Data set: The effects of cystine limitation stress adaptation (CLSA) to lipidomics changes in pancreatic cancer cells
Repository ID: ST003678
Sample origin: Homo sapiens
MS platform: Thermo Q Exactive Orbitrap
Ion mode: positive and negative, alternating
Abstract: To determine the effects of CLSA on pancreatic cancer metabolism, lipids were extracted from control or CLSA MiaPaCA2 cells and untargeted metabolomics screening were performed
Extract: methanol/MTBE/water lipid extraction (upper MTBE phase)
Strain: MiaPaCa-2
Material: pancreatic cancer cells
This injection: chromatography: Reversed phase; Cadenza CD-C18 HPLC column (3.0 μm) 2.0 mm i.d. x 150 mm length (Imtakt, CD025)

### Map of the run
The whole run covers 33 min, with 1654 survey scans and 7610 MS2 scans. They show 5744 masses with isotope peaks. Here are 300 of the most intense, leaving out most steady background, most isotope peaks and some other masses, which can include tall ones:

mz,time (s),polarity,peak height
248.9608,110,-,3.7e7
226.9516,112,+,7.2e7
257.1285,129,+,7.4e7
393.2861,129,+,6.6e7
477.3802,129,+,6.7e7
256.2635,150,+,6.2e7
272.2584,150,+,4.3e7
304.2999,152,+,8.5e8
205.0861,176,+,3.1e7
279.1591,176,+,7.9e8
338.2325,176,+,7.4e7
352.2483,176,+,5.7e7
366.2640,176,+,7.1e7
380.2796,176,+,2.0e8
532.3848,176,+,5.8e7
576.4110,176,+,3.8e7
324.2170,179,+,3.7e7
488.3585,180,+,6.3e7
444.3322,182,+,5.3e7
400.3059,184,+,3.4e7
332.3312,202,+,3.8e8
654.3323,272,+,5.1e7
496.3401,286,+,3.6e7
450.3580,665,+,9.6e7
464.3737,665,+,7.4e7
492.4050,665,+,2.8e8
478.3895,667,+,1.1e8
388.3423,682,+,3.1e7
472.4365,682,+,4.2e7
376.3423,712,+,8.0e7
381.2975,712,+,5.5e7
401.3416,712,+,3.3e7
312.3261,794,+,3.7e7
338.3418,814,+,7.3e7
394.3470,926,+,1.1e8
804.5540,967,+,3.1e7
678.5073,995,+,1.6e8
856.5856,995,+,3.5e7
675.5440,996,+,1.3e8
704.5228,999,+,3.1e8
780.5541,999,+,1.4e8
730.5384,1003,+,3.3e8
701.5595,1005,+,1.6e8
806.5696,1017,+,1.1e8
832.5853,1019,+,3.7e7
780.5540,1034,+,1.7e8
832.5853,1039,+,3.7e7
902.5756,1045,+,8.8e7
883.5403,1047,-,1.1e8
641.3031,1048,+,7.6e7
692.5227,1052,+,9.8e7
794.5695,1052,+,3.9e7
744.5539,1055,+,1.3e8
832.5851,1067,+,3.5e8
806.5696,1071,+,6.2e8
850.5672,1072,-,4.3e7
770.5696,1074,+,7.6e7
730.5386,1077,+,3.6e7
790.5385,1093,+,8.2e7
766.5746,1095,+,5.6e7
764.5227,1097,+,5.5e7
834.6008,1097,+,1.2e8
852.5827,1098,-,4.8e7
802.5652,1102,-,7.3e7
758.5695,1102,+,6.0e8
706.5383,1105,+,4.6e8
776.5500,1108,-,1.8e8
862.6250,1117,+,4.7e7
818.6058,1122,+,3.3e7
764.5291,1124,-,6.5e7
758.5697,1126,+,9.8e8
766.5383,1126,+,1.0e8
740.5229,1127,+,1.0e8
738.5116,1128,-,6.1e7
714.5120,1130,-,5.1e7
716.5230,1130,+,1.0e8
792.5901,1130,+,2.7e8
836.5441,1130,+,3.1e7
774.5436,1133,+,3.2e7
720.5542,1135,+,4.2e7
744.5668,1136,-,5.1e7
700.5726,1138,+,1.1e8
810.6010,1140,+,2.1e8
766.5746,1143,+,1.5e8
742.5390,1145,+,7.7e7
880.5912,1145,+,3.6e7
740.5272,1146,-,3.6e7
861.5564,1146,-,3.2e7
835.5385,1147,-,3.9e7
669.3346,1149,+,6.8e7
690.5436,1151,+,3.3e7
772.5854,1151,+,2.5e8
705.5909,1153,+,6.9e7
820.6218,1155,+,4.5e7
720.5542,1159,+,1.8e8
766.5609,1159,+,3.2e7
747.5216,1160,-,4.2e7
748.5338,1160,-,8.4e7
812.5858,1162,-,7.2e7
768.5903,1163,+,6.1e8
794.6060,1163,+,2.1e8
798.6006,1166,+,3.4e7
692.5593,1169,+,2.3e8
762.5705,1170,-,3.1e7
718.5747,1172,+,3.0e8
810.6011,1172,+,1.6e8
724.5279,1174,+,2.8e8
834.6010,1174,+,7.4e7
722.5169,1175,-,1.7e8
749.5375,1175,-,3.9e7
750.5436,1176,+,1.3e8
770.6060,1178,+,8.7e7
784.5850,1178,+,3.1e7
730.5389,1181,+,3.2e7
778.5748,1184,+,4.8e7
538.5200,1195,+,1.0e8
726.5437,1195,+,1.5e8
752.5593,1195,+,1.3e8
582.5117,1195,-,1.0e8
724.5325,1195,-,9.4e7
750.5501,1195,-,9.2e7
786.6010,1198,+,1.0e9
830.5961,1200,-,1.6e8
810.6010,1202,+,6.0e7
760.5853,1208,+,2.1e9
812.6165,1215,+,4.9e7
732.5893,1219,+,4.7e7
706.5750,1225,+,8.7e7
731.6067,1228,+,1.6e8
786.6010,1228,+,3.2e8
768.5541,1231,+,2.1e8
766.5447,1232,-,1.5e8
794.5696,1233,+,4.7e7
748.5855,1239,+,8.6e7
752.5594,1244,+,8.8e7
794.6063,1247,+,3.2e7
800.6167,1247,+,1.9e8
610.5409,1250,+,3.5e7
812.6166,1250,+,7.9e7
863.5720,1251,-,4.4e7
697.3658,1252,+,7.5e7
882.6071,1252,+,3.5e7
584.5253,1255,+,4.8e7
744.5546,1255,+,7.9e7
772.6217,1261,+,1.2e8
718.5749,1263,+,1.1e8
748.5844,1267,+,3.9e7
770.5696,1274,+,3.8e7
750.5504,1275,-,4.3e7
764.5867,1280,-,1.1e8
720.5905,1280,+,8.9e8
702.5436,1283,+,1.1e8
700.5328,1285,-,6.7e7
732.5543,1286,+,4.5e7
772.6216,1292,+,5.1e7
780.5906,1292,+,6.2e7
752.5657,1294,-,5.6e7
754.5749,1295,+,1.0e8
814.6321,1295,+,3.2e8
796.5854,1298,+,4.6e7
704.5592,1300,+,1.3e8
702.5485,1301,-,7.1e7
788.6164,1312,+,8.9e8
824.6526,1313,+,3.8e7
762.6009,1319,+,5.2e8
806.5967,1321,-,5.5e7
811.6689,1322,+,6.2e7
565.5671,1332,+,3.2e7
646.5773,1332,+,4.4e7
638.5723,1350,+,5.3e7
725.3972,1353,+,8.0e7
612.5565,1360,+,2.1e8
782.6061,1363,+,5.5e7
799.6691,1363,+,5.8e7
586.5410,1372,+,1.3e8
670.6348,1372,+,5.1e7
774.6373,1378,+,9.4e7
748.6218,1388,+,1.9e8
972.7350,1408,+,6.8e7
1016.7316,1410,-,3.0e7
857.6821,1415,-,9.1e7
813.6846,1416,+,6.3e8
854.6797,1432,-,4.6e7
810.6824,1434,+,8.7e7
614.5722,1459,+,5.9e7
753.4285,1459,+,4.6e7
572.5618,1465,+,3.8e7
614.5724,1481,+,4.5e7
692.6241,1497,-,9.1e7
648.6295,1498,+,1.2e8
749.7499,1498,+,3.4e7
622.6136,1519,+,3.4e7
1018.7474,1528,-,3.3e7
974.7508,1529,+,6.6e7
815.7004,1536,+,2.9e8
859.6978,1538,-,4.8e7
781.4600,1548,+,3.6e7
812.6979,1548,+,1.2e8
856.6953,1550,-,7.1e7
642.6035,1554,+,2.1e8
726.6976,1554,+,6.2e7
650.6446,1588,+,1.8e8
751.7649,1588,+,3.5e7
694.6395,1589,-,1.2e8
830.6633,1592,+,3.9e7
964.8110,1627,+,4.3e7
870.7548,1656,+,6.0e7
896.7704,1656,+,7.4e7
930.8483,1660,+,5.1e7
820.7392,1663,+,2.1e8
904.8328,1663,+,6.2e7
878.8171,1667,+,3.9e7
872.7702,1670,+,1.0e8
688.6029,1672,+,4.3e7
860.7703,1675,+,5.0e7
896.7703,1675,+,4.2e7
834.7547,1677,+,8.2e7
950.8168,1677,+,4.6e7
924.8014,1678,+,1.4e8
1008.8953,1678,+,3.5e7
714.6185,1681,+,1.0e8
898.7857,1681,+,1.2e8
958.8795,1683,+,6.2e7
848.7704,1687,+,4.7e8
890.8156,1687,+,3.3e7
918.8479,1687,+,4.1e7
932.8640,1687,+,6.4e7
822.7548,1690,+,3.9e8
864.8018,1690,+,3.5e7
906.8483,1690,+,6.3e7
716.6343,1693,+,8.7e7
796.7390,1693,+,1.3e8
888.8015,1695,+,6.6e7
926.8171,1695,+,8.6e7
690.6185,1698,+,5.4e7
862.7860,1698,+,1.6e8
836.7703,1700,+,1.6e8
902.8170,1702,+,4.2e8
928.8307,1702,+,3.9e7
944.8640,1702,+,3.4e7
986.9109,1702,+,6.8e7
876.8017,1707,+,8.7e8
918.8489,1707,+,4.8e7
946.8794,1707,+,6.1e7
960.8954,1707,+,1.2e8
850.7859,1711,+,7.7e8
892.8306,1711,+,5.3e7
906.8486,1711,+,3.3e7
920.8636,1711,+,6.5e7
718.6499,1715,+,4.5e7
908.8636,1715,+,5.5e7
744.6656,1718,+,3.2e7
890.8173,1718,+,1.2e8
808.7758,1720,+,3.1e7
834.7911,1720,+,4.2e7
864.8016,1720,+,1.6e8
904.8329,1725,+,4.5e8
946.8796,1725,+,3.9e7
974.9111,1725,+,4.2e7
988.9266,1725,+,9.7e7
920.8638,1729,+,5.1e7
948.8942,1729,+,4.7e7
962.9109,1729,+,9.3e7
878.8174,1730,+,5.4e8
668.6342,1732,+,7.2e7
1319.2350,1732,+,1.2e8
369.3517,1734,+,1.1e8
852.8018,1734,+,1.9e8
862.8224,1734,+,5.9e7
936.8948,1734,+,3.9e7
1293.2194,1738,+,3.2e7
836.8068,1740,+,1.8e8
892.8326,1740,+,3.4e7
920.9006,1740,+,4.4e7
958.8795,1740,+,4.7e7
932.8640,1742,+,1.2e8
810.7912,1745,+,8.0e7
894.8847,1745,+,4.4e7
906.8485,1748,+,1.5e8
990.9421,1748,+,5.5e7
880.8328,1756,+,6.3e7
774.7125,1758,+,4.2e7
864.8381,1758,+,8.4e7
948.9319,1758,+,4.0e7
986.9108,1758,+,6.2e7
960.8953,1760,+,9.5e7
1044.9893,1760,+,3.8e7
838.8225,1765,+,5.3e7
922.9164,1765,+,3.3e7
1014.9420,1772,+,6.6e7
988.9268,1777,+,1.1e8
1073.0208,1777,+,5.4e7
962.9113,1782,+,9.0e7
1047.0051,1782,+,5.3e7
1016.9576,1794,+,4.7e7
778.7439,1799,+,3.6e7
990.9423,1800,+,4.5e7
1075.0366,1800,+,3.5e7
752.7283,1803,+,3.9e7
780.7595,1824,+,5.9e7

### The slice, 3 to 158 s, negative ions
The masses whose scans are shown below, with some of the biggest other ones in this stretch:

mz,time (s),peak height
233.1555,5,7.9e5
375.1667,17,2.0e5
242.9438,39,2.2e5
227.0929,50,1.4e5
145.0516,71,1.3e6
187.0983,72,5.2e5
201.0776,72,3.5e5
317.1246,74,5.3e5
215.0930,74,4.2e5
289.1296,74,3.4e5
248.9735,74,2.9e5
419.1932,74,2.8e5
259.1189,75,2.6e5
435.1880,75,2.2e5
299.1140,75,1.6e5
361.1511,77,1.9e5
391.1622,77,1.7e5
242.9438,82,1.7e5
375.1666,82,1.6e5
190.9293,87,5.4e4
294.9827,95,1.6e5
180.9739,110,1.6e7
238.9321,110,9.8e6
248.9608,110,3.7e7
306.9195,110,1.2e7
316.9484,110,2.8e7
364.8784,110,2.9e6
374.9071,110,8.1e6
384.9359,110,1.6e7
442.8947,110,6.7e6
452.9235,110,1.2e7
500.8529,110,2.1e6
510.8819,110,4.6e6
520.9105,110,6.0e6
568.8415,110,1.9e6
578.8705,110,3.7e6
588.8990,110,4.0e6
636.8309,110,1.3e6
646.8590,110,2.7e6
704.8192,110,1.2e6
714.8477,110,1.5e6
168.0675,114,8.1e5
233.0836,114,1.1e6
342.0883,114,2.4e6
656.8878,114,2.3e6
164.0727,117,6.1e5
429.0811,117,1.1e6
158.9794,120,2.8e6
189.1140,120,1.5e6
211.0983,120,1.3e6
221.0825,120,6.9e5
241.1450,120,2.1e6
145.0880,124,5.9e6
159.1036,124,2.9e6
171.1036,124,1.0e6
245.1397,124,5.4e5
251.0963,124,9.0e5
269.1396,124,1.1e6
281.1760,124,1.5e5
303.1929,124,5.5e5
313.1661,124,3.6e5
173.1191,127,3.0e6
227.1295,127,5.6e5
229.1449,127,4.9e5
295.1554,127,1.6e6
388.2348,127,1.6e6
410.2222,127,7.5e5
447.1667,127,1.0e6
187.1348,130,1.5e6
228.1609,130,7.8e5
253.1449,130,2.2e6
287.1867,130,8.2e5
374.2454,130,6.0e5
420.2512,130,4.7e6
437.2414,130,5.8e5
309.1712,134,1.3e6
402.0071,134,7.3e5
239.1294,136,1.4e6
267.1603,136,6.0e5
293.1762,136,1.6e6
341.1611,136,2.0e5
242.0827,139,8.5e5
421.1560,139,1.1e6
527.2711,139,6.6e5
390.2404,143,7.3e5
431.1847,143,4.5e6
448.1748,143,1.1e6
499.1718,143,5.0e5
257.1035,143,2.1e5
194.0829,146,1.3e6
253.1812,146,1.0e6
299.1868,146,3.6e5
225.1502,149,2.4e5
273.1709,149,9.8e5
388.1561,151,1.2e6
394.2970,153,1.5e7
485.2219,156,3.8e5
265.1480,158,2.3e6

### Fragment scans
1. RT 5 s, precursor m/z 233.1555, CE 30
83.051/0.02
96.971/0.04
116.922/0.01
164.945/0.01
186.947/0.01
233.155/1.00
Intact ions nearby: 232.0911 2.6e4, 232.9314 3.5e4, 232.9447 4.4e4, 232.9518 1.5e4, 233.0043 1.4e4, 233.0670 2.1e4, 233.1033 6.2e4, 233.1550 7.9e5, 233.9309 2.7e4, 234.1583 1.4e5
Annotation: Ion formula probably C15H21O2-.

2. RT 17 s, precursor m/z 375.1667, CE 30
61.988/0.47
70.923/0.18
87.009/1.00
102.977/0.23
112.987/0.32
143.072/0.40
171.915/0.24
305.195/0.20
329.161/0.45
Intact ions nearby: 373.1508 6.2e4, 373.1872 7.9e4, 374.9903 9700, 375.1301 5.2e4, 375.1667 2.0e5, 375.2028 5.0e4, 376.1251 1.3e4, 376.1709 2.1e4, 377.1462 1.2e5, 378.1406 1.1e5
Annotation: Losses from the precursor: CH2O2 to 329.161. Small ions: 143.072 C7H11O3-, 87.009 C3H3O3-.

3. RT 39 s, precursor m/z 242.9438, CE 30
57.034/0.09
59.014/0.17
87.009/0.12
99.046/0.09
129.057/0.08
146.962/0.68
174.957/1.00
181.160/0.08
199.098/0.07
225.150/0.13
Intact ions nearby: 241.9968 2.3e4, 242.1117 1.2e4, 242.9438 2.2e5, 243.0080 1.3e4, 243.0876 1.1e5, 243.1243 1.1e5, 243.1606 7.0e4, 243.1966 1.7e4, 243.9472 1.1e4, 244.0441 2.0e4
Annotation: Small ions: 59.014 C2H3O2-. The spectrum may be mixed.

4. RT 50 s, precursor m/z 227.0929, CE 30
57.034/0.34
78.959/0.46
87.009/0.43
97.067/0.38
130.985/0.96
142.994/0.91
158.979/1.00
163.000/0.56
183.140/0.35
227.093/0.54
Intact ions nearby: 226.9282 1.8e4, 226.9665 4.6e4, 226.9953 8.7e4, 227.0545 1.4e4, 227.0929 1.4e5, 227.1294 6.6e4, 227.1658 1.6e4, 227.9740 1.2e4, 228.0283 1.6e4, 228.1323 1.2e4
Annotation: Ion formula probably C11H15O5-. This ion alone may not settle the call. Some main peaks are unassigned, so the spectrum may be mixed. The spectrum may be mixed.

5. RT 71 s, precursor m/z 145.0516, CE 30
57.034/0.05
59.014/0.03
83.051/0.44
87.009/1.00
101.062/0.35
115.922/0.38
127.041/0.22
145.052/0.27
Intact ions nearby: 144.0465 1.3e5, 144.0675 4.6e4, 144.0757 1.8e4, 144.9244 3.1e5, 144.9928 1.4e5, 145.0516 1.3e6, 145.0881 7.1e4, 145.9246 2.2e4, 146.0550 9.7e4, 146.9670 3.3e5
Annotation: Ion formula probably C6H9O4-.
Peak formulas, by exact mass:
145.052 C6H9O4- (precursor)
127.041 C6H7O3-
101.062 C5H9O2-
87.009 C3H3O3-
83.051 C5H7O-
57.034 C3H5O-

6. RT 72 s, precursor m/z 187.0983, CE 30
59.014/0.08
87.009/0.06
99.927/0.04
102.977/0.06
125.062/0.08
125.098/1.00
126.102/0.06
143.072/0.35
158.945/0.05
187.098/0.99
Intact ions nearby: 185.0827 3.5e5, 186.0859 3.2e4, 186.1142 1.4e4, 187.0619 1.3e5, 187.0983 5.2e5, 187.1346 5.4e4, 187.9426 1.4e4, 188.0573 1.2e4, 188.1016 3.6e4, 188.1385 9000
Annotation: Ion formula probably C9H15O4-. The call may need more than this one scan.
Peak formulas, by exact mass:
187.098 C9H15O4- (precursor)
143.072 C7H11O3-
125.098 C8H13O-
125.062 C7H9O2-
87.009 C3H3O3-
59.014 C2H3O2-

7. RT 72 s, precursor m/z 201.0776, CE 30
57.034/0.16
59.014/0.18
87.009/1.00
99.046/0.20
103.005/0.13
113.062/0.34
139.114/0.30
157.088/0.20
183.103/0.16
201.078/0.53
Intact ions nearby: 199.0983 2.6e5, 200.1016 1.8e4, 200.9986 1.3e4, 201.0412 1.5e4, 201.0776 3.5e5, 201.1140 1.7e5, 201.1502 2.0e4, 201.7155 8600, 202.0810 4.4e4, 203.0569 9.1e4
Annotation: Ion formula probably C9H13O5-.
Peak formulas, by exact mass:
201.078 C9H13O5- (precursor)
157.088 C8H13O3-
113.062 C6H9O2-
87.009 C3H3O3-
59.014 C2H3O2-
57.034 C3H5O-

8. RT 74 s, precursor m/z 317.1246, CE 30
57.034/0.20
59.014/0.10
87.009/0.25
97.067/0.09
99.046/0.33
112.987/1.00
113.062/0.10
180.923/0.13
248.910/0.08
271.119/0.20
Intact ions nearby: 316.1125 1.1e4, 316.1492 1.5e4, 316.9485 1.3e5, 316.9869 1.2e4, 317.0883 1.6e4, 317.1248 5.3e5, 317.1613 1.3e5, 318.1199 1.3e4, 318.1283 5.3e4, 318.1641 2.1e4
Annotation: Ion formula probably C14H21O8-. The call may need more than this one scan.

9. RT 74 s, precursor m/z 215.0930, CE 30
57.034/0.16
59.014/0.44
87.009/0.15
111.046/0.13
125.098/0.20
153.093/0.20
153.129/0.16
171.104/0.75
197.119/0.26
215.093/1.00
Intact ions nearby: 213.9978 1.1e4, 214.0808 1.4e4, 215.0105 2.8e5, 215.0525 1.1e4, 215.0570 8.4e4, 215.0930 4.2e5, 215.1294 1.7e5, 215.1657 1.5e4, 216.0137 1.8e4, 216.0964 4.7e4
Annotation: Ion formula probably C10H15O5-. The spectrum may be mixed.
Peak formulas, by exact mass:
215.093 C10H15O5- (precursor)
171.104 C9H15O3-
153.093 C9H13O2-
125.098 C8H13O-
111.046 C6H7O2-
87.009 C3H3O3-
59.014 C2H3O2-
57.034 C3H5O-

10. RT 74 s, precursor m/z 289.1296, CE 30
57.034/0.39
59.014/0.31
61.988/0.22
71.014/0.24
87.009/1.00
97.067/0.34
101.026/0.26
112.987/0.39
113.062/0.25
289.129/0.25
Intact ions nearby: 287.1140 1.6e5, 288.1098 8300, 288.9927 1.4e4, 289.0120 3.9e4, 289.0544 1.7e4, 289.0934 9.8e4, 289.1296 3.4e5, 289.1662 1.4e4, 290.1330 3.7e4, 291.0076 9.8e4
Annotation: Ion formula probably C13H21O7-.
Peak formulas, by exact mass:
289.129 C13H21O7- (precursor)
113.062 C6H9O2-
101.026 C4H5O3-
97.067 C6H9O-
87.009 C3H3O3-
71.014 C3H3O2-
59.014 C2H3O2-
57.034 C3H5O-

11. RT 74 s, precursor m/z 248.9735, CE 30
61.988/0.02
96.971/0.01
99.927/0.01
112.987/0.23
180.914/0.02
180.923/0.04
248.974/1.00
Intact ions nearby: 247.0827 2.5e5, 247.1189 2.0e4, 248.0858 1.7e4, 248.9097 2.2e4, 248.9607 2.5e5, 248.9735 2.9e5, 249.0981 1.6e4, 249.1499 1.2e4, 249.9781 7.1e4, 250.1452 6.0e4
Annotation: Likely inorganic or metal-containing ion. The spectrum may be mixed.

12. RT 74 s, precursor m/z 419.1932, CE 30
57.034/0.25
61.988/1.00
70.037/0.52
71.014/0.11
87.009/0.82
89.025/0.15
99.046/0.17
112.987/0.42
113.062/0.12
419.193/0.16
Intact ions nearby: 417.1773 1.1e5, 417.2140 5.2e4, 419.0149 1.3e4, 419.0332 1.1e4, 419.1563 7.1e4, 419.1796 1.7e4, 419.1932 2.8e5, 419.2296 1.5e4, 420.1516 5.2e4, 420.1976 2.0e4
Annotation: Small ions: 87.009 C3H3O3-, 71.014 C3H3O2-, 57.034 C3H5O-.

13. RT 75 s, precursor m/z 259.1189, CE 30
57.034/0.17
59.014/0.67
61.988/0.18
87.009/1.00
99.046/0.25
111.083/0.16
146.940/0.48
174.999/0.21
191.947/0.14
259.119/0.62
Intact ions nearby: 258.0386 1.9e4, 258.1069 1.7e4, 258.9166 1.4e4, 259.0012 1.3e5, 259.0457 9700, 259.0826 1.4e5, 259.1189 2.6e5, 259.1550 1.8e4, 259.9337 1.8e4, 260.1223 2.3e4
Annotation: Ion formula probably C12H19O6-. The spectrum may be mixed.
Peak formulas, by exact mass:
259.119 C12H19O6- (precursor)
99.046 C5H7O2-
87.009 C3H3O3-
59.014 C2H3O2-
57.034 C3H5O-

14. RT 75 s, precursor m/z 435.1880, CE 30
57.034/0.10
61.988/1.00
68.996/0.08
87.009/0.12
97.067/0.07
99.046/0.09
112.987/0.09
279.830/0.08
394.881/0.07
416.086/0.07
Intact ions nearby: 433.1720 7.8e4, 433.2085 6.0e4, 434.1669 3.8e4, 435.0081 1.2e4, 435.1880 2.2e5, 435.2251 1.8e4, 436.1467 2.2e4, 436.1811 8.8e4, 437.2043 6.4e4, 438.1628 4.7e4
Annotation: Small ions: 97.067 C6H9O-, 87.009 C3H3O3-, 57.034 C3H5O-.

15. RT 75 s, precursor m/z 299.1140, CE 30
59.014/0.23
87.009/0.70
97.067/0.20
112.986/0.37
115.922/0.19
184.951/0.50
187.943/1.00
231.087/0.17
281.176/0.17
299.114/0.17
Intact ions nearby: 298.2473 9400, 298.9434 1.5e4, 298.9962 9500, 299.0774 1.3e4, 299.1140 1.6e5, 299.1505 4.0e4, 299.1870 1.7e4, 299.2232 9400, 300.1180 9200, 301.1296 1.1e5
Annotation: Small ions: 87.009 C3H3O3-, 59.014 C2H3O2-.

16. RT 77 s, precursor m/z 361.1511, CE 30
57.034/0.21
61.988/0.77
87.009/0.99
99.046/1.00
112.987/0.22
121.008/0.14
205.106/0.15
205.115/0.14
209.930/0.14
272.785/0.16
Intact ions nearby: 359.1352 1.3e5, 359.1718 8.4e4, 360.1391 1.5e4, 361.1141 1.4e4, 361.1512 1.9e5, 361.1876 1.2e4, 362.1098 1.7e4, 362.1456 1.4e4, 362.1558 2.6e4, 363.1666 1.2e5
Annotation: Small ions: 87.009 C3H3O3-, 57.034 C3H5O-.

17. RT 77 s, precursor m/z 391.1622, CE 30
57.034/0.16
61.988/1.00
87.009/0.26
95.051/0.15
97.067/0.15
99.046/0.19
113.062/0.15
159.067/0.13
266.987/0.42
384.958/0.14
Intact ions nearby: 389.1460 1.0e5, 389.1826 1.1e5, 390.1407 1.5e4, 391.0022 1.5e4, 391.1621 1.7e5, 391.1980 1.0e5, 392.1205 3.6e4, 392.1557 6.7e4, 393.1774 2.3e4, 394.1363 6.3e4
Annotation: Small ions: 159.067 C7H11O4-, 95.051 C6H7O-, 87.009 C3H3O3-, 57.034 C3H5O-.

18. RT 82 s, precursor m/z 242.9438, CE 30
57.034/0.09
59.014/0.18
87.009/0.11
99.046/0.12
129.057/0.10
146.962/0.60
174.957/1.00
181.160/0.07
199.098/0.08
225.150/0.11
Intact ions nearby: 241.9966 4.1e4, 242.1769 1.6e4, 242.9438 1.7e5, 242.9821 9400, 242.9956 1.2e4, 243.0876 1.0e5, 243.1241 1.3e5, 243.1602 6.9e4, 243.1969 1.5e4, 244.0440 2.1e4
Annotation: Small ions: 59.014 C2H3O2-. The spectrum may be mixed.

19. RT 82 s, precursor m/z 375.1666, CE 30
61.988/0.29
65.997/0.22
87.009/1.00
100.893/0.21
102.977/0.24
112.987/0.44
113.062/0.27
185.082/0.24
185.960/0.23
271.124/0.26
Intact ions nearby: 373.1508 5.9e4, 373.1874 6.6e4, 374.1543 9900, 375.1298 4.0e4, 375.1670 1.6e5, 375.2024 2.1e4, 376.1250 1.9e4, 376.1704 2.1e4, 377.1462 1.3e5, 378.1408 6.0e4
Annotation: Ion formula probably C17H27O9-.

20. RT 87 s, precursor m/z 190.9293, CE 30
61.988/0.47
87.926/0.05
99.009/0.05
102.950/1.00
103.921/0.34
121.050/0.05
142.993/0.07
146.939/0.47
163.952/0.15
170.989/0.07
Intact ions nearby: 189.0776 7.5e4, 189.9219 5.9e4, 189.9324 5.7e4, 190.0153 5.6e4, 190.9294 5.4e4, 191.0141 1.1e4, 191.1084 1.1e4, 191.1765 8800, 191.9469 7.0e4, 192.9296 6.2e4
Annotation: Likely inorganic or metal-containing ion.

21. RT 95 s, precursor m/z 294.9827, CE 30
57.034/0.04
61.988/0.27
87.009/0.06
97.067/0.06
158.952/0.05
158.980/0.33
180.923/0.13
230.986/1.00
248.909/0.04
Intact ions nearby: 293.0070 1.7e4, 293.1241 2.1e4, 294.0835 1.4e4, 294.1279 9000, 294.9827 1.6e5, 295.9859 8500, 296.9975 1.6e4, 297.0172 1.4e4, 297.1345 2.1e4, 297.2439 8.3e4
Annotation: Likely inorganic or metal-containing ion.

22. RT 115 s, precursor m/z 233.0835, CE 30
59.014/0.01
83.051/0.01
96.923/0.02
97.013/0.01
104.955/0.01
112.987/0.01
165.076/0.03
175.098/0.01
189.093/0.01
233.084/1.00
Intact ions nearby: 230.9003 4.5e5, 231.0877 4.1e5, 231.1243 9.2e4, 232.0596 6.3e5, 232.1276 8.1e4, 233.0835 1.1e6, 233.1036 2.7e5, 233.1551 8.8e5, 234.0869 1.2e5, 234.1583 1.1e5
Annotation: Small ions: 83.051 C5H7O-, 59.014 C2H3O2-. The spectrum may be mixed.

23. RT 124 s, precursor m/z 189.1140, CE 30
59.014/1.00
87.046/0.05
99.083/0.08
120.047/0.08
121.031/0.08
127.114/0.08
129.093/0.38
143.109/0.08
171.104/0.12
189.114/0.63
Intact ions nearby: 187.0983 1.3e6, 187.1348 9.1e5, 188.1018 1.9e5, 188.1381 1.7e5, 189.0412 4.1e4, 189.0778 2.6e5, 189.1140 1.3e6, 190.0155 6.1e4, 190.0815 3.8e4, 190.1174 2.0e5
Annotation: Losses from the precursor: H2O to 171.104, C2H4O2 to 129.093. Small ions: 171.104 C9H15O3-, 143.109 C8H15O2-, 87.046 C4H7O2-, 59.014 C2H3O2-.

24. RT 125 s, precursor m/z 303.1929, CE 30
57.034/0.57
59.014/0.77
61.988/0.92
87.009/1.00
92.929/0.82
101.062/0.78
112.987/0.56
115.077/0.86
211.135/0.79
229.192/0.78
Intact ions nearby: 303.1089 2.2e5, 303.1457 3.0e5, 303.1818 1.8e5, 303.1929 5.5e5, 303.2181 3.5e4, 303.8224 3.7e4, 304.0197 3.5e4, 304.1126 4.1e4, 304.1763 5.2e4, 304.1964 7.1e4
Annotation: Losses from the precursor: C2H2O3 to 229.192. Small ions: 87.009 C3H3O3-, 59.014 C2H3O2-, 57.034 C3H5O-. The spectrum may be mixed.

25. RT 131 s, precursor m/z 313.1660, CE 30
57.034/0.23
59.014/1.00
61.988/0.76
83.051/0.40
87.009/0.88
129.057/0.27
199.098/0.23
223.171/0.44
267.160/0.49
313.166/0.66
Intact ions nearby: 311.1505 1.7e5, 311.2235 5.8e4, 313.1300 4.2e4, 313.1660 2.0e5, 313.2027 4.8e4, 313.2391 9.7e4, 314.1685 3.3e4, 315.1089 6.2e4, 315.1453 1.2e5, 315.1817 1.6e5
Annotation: Ion formula probably C16H25O6-.
Peak formulas, by exact mass:
313.166 C16H25O6- (precursor)
267.160 C15H23O4-
223.171 C14H23O2-
199.098 C10H15O4-
129.057 C6H9O3-
87.009 C3H3O3-
83.051 C5H7O-
59.014 C2H3O2-
57.034 C3H5O-

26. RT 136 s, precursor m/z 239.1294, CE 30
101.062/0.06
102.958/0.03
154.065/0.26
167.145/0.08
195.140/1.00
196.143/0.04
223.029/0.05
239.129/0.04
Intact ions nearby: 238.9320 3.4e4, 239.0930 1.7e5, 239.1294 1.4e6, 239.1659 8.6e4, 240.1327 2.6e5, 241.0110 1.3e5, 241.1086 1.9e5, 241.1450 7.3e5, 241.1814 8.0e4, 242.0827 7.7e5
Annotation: C13H19O4-; most likely C13H20O4 as [M-H]-. No structure assigned.
Ranked candidates for C13H20O4 [M-H]-:
CC(C)CC(=O)C1=C(O)C(CC(C)C)OC1=O 7%
CC(C)(C)C(=O)C1(O)OC(=O)C=C1C(C)(C)C (in silico) 7%
not listed 86%
Peak formulas, by exact mass:
239.129 C13H19O4- (precursor)
195.140 C12H19O2-
167.145 C11H19O-
154.065 C8H10O3-•
101.062 C5H9O2-

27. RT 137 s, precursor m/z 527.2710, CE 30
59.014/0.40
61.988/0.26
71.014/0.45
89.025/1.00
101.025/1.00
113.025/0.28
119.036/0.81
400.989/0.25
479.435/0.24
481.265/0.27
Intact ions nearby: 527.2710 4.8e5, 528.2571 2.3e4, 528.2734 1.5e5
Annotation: Ion formula C23H43O13-; adduct and structure open. Class: Fatty Acyls.
Peak formulas, by exact mass:
481.265 C22H41O11-
119.036 C4H7O4-
113.025 C5H5O3-
101.025 C4H5O3-
89.025 C3H5O3-
71.014 C3H3O2-
59.014 C2H3O2-

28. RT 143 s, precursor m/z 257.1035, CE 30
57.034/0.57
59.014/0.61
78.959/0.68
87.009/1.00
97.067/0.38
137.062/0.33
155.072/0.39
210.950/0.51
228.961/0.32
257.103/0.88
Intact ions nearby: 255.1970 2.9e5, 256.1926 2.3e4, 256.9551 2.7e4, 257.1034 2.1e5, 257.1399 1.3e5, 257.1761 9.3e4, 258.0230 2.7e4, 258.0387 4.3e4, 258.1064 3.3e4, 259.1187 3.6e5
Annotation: Ion formula probably C12H17O6-. This ion alone may not settle the call. The spectrum may be mixed.
Peak formulas, by exact mass:
257.103 C12H17O6- (precursor)
155.072 C8H11O3-
137.062 C8H9O2-
97.067 C6H9O-
87.009 C3H3O3-
59.014 C2H3O2-
57.034 C3H5O-

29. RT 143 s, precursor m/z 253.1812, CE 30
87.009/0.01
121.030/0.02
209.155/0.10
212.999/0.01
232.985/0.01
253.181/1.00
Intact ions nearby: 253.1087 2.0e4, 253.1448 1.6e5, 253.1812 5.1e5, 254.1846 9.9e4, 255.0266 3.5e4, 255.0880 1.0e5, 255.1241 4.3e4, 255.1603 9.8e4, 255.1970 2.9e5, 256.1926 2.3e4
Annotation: C15H25O3-; most likely C15H26O3 as [M-H]-. No structure assigned.
Ranked candidates for C15H26O3 [M-H]-:
Gloeosteretriol, CC1C(O)CC2(O)CC3(O)CC(C)(C)CC3C12C 19%
not listed 81%
Peak formulas, by exact mass:
253.181 C15H25O3- (precursor)
209.155 C13H21O2-
121.030 C7H5O2-
87.009 C3H3O3-

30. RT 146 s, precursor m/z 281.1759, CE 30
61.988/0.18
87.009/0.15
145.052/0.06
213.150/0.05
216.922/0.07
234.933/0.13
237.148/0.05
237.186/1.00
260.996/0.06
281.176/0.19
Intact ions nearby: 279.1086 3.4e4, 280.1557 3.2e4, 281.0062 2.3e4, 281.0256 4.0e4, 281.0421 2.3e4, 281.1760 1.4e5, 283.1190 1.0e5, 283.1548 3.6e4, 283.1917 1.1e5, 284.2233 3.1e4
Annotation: Ion formula C16H25O4-; adduct and structure open.
Peak formulas, by exact mass:
281.176 C16H25O4- (precursor)
237.186 C15H25O2-
213.150 C12H21O3-
145.052 C6H9O4-
87.009 C3H3O3-

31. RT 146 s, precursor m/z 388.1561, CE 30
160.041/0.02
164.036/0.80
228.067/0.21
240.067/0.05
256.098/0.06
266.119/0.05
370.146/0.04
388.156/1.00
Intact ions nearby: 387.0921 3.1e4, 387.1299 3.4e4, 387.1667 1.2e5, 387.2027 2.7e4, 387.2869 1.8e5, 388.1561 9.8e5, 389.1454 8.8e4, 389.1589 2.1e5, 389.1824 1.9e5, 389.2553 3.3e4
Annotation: C24H22NO4-; most likely C24H23NO4 as [M-H]-. No structure assigned.
Peak formulas, by exact mass:
388.156 C24H22NO4- (precursor)
370.146 C24H20NO3-
266.119 C17H16NO2-
256.098 C15H14NO3-
240.067 C14H10NO3-
228.067 C13H10NO3-
164.036 C8H6NO3-

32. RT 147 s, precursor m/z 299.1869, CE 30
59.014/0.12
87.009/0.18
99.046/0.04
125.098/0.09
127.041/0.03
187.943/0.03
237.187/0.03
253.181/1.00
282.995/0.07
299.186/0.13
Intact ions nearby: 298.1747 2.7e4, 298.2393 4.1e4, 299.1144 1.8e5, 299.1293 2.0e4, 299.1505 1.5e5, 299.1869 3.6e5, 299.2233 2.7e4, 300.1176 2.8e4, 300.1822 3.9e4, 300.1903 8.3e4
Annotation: Elutes with scan 29, and together they fit one molecule, C15H26O3, as [M-H]- there and [M+HCOO]- here. That would make the ion C16H27O5-.
Peak formulas, by exact mass:
299.186 C16H27O5- (precursor)
253.181 C15H25O3-
125.098 C8H13O-
87.009 C3H3O3-
59.014 C2H3O2-

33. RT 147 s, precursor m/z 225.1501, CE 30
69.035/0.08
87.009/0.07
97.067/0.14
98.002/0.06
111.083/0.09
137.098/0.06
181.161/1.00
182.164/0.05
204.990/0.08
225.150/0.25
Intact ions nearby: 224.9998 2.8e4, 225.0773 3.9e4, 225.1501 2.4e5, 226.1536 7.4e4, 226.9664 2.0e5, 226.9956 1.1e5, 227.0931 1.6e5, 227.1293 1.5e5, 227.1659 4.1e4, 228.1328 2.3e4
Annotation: C13H21O3-; most likely C13H22O3 as [M-H]-. No structure assigned.
Ranked candidates for C13H22O3 [M-H]-:
3-(7-methyloctyl)oxolane-2,5-dione, CC(C)CCCCCCC1CC(=O)OC1=O 9%
3-(4,6-dimethylheptan-2-yl)oxolane-2,5-dione, CC(C)CC(C)CC(C)C1CC(=O)OC1=O 5%
3-nonan-4-yloxolane-2,5-dione, CCCCCC(CCC)C1CC(=O)OC1=O 3%
3-(2,4-dimethylheptyl)oxolane-2,5-dione, CCCC(C)CC(C)CC1CC(=O)OC1=O 3%
not listed 80%
Peak formulas, by exact mass:
225.150 C13H21O3- (precursor)
181.161 C12H21O-
137.098 C9H13O-
97.067 C6H9O-
87.009 C3H3O3-
69.035 C4H5O-

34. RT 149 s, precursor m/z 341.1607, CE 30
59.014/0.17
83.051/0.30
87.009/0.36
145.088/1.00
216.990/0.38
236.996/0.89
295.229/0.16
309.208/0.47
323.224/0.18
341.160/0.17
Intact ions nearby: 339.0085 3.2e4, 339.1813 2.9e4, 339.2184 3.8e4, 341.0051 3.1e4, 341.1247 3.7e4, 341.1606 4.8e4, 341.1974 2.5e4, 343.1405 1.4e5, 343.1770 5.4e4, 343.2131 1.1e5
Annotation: Ion formula probably C17H25O7-. The spectrum may be mixed.
Peak formulas, by exact mass:
341.160 C17H25O7- (precursor)
145.088 C7H13O3-
87.009 C3H3O3-
83.051 C5H7O-
59.014 C2H3O2-

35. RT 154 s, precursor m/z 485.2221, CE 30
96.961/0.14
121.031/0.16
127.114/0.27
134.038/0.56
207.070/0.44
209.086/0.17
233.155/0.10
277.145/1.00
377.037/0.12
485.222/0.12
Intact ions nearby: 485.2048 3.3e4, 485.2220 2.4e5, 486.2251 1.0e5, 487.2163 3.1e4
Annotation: Ion formula C24H37O8S-; adduct and structure open. Class: Benzene and substituted derivatives.
Peak formulas, by exact mass:
485.222 C24H37O8S- (precursor)
277.145 C16H21O4-
233.155 C15H21O2-
209.086 C8H17O4S-
207.070 C8H15O4S-
134.038 C8H6O2-•
121.031 C7H5O2-
96.961 HO4S-

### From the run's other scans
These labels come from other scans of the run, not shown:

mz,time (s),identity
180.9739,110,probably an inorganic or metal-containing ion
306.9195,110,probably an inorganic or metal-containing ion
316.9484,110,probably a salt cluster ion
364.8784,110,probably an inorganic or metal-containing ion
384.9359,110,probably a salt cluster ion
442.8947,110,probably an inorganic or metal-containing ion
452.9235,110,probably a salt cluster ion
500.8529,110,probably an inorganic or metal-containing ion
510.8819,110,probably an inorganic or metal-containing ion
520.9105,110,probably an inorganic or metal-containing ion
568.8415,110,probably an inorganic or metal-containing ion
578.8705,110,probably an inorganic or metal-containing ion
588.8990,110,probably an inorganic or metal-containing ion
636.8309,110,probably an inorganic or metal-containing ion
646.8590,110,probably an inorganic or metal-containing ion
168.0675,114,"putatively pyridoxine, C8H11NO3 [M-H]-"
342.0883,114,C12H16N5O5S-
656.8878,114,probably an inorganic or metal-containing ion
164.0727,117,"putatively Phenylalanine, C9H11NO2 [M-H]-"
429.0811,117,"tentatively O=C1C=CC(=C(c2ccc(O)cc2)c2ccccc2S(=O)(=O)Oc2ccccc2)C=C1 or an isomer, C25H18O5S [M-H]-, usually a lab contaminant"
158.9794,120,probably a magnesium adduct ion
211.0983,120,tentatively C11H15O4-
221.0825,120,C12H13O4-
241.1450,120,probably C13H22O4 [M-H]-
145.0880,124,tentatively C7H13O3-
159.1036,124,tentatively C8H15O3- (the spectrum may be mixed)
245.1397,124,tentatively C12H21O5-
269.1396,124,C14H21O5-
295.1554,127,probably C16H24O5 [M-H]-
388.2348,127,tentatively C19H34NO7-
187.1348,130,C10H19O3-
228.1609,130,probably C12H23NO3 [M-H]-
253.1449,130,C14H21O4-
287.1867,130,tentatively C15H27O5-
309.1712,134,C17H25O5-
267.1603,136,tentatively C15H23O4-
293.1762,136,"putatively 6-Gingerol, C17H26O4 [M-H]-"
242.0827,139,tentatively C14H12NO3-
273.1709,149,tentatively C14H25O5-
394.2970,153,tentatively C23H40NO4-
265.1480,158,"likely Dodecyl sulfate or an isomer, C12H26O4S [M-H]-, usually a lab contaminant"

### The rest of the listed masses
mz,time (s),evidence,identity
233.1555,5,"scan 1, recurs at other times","tentatively C15H21O2- (perhaps background, or a peak's tail)"
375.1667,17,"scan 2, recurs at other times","unknown (perhaps background, or a peak's tail)"
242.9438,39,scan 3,unknown
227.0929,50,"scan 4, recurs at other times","tentatively C11H15O5- (the spectrum may be mixed) (perhaps background, or a peak's tail)"
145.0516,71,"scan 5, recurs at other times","tentatively C6H9O4- (perhaps background, or a peak's tail)"
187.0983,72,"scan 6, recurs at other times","tentatively C9H15O4- (perhaps background, or a peak's tail)"
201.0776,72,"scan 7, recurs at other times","tentatively C9H13O5- (perhaps background, or a peak's tail)"
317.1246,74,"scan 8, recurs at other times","tentatively C14H21O8- (perhaps background, or a peak's tail)"
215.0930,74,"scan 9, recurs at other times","tentatively C10H15O5- (the spectrum may be mixed) (perhaps background, or a peak's tail)"
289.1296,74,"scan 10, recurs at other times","tentatively C13H21O7- (perhaps background, or a peak's tail)"
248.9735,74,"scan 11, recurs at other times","probably an inorganic or metal-containing ion (perhaps background, or a peak's tail)"
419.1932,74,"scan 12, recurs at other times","unknown (perhaps background, or a peak's tail)"
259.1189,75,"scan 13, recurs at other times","tentatively C12H19O6- (the spectrum may be mixed) (perhaps background, or a peak's tail)"
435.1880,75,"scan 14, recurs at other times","unknown (perhaps background, or a peak's tail)"
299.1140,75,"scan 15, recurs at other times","unknown (perhaps background, or a peak's tail)"
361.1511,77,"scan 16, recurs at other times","unknown (perhaps background, or a peak's tail)"
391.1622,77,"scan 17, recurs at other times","unknown (perhaps background, or a peak's tail)"
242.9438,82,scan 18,unknown
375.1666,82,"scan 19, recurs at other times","tentatively C17H27O9- (perhaps background, or a peak's tail)"
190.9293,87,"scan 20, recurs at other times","probably an inorganic or metal-containing ion (perhaps background, or a peak's tail)"
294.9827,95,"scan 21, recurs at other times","probably an inorganic or metal-containing ion (perhaps background, or a peak's tail)"
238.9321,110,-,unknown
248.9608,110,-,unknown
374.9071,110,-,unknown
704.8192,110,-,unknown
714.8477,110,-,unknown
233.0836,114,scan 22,unknown
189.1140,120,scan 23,unknown
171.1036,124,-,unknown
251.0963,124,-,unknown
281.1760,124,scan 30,C16H25O4-
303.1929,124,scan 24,unknown
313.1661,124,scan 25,tentatively C16H25O6-
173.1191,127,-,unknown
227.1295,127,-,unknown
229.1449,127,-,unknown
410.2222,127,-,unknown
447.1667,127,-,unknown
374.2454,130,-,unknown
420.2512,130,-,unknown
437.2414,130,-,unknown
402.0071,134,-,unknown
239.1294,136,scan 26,probably C13H20O4 [M-H]-
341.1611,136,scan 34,tentatively C17H25O7- (the spectrum may be mixed)
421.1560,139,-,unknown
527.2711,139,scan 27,C23H43O13-
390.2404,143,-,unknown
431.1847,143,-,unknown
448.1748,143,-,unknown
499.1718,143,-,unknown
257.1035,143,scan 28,tentatively C12H17O6- (the spectrum may be mixed)
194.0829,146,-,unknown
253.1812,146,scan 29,probably C15H26O3 [M-H]-
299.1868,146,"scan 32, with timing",probably [M+HCOO]- of the molecule that gives 253.1812 (C15H26O3)
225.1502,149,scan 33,probably C13H22O3 [M-H]-
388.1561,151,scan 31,probably C24H23NO4 [M-H]-
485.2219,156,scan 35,C24H37O8S-

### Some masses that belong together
- At 146 s, 2 masses probably come from one molecule, C15H26O3: 253.1812 [M-H]- and 299.1868 [M+HCOO]-.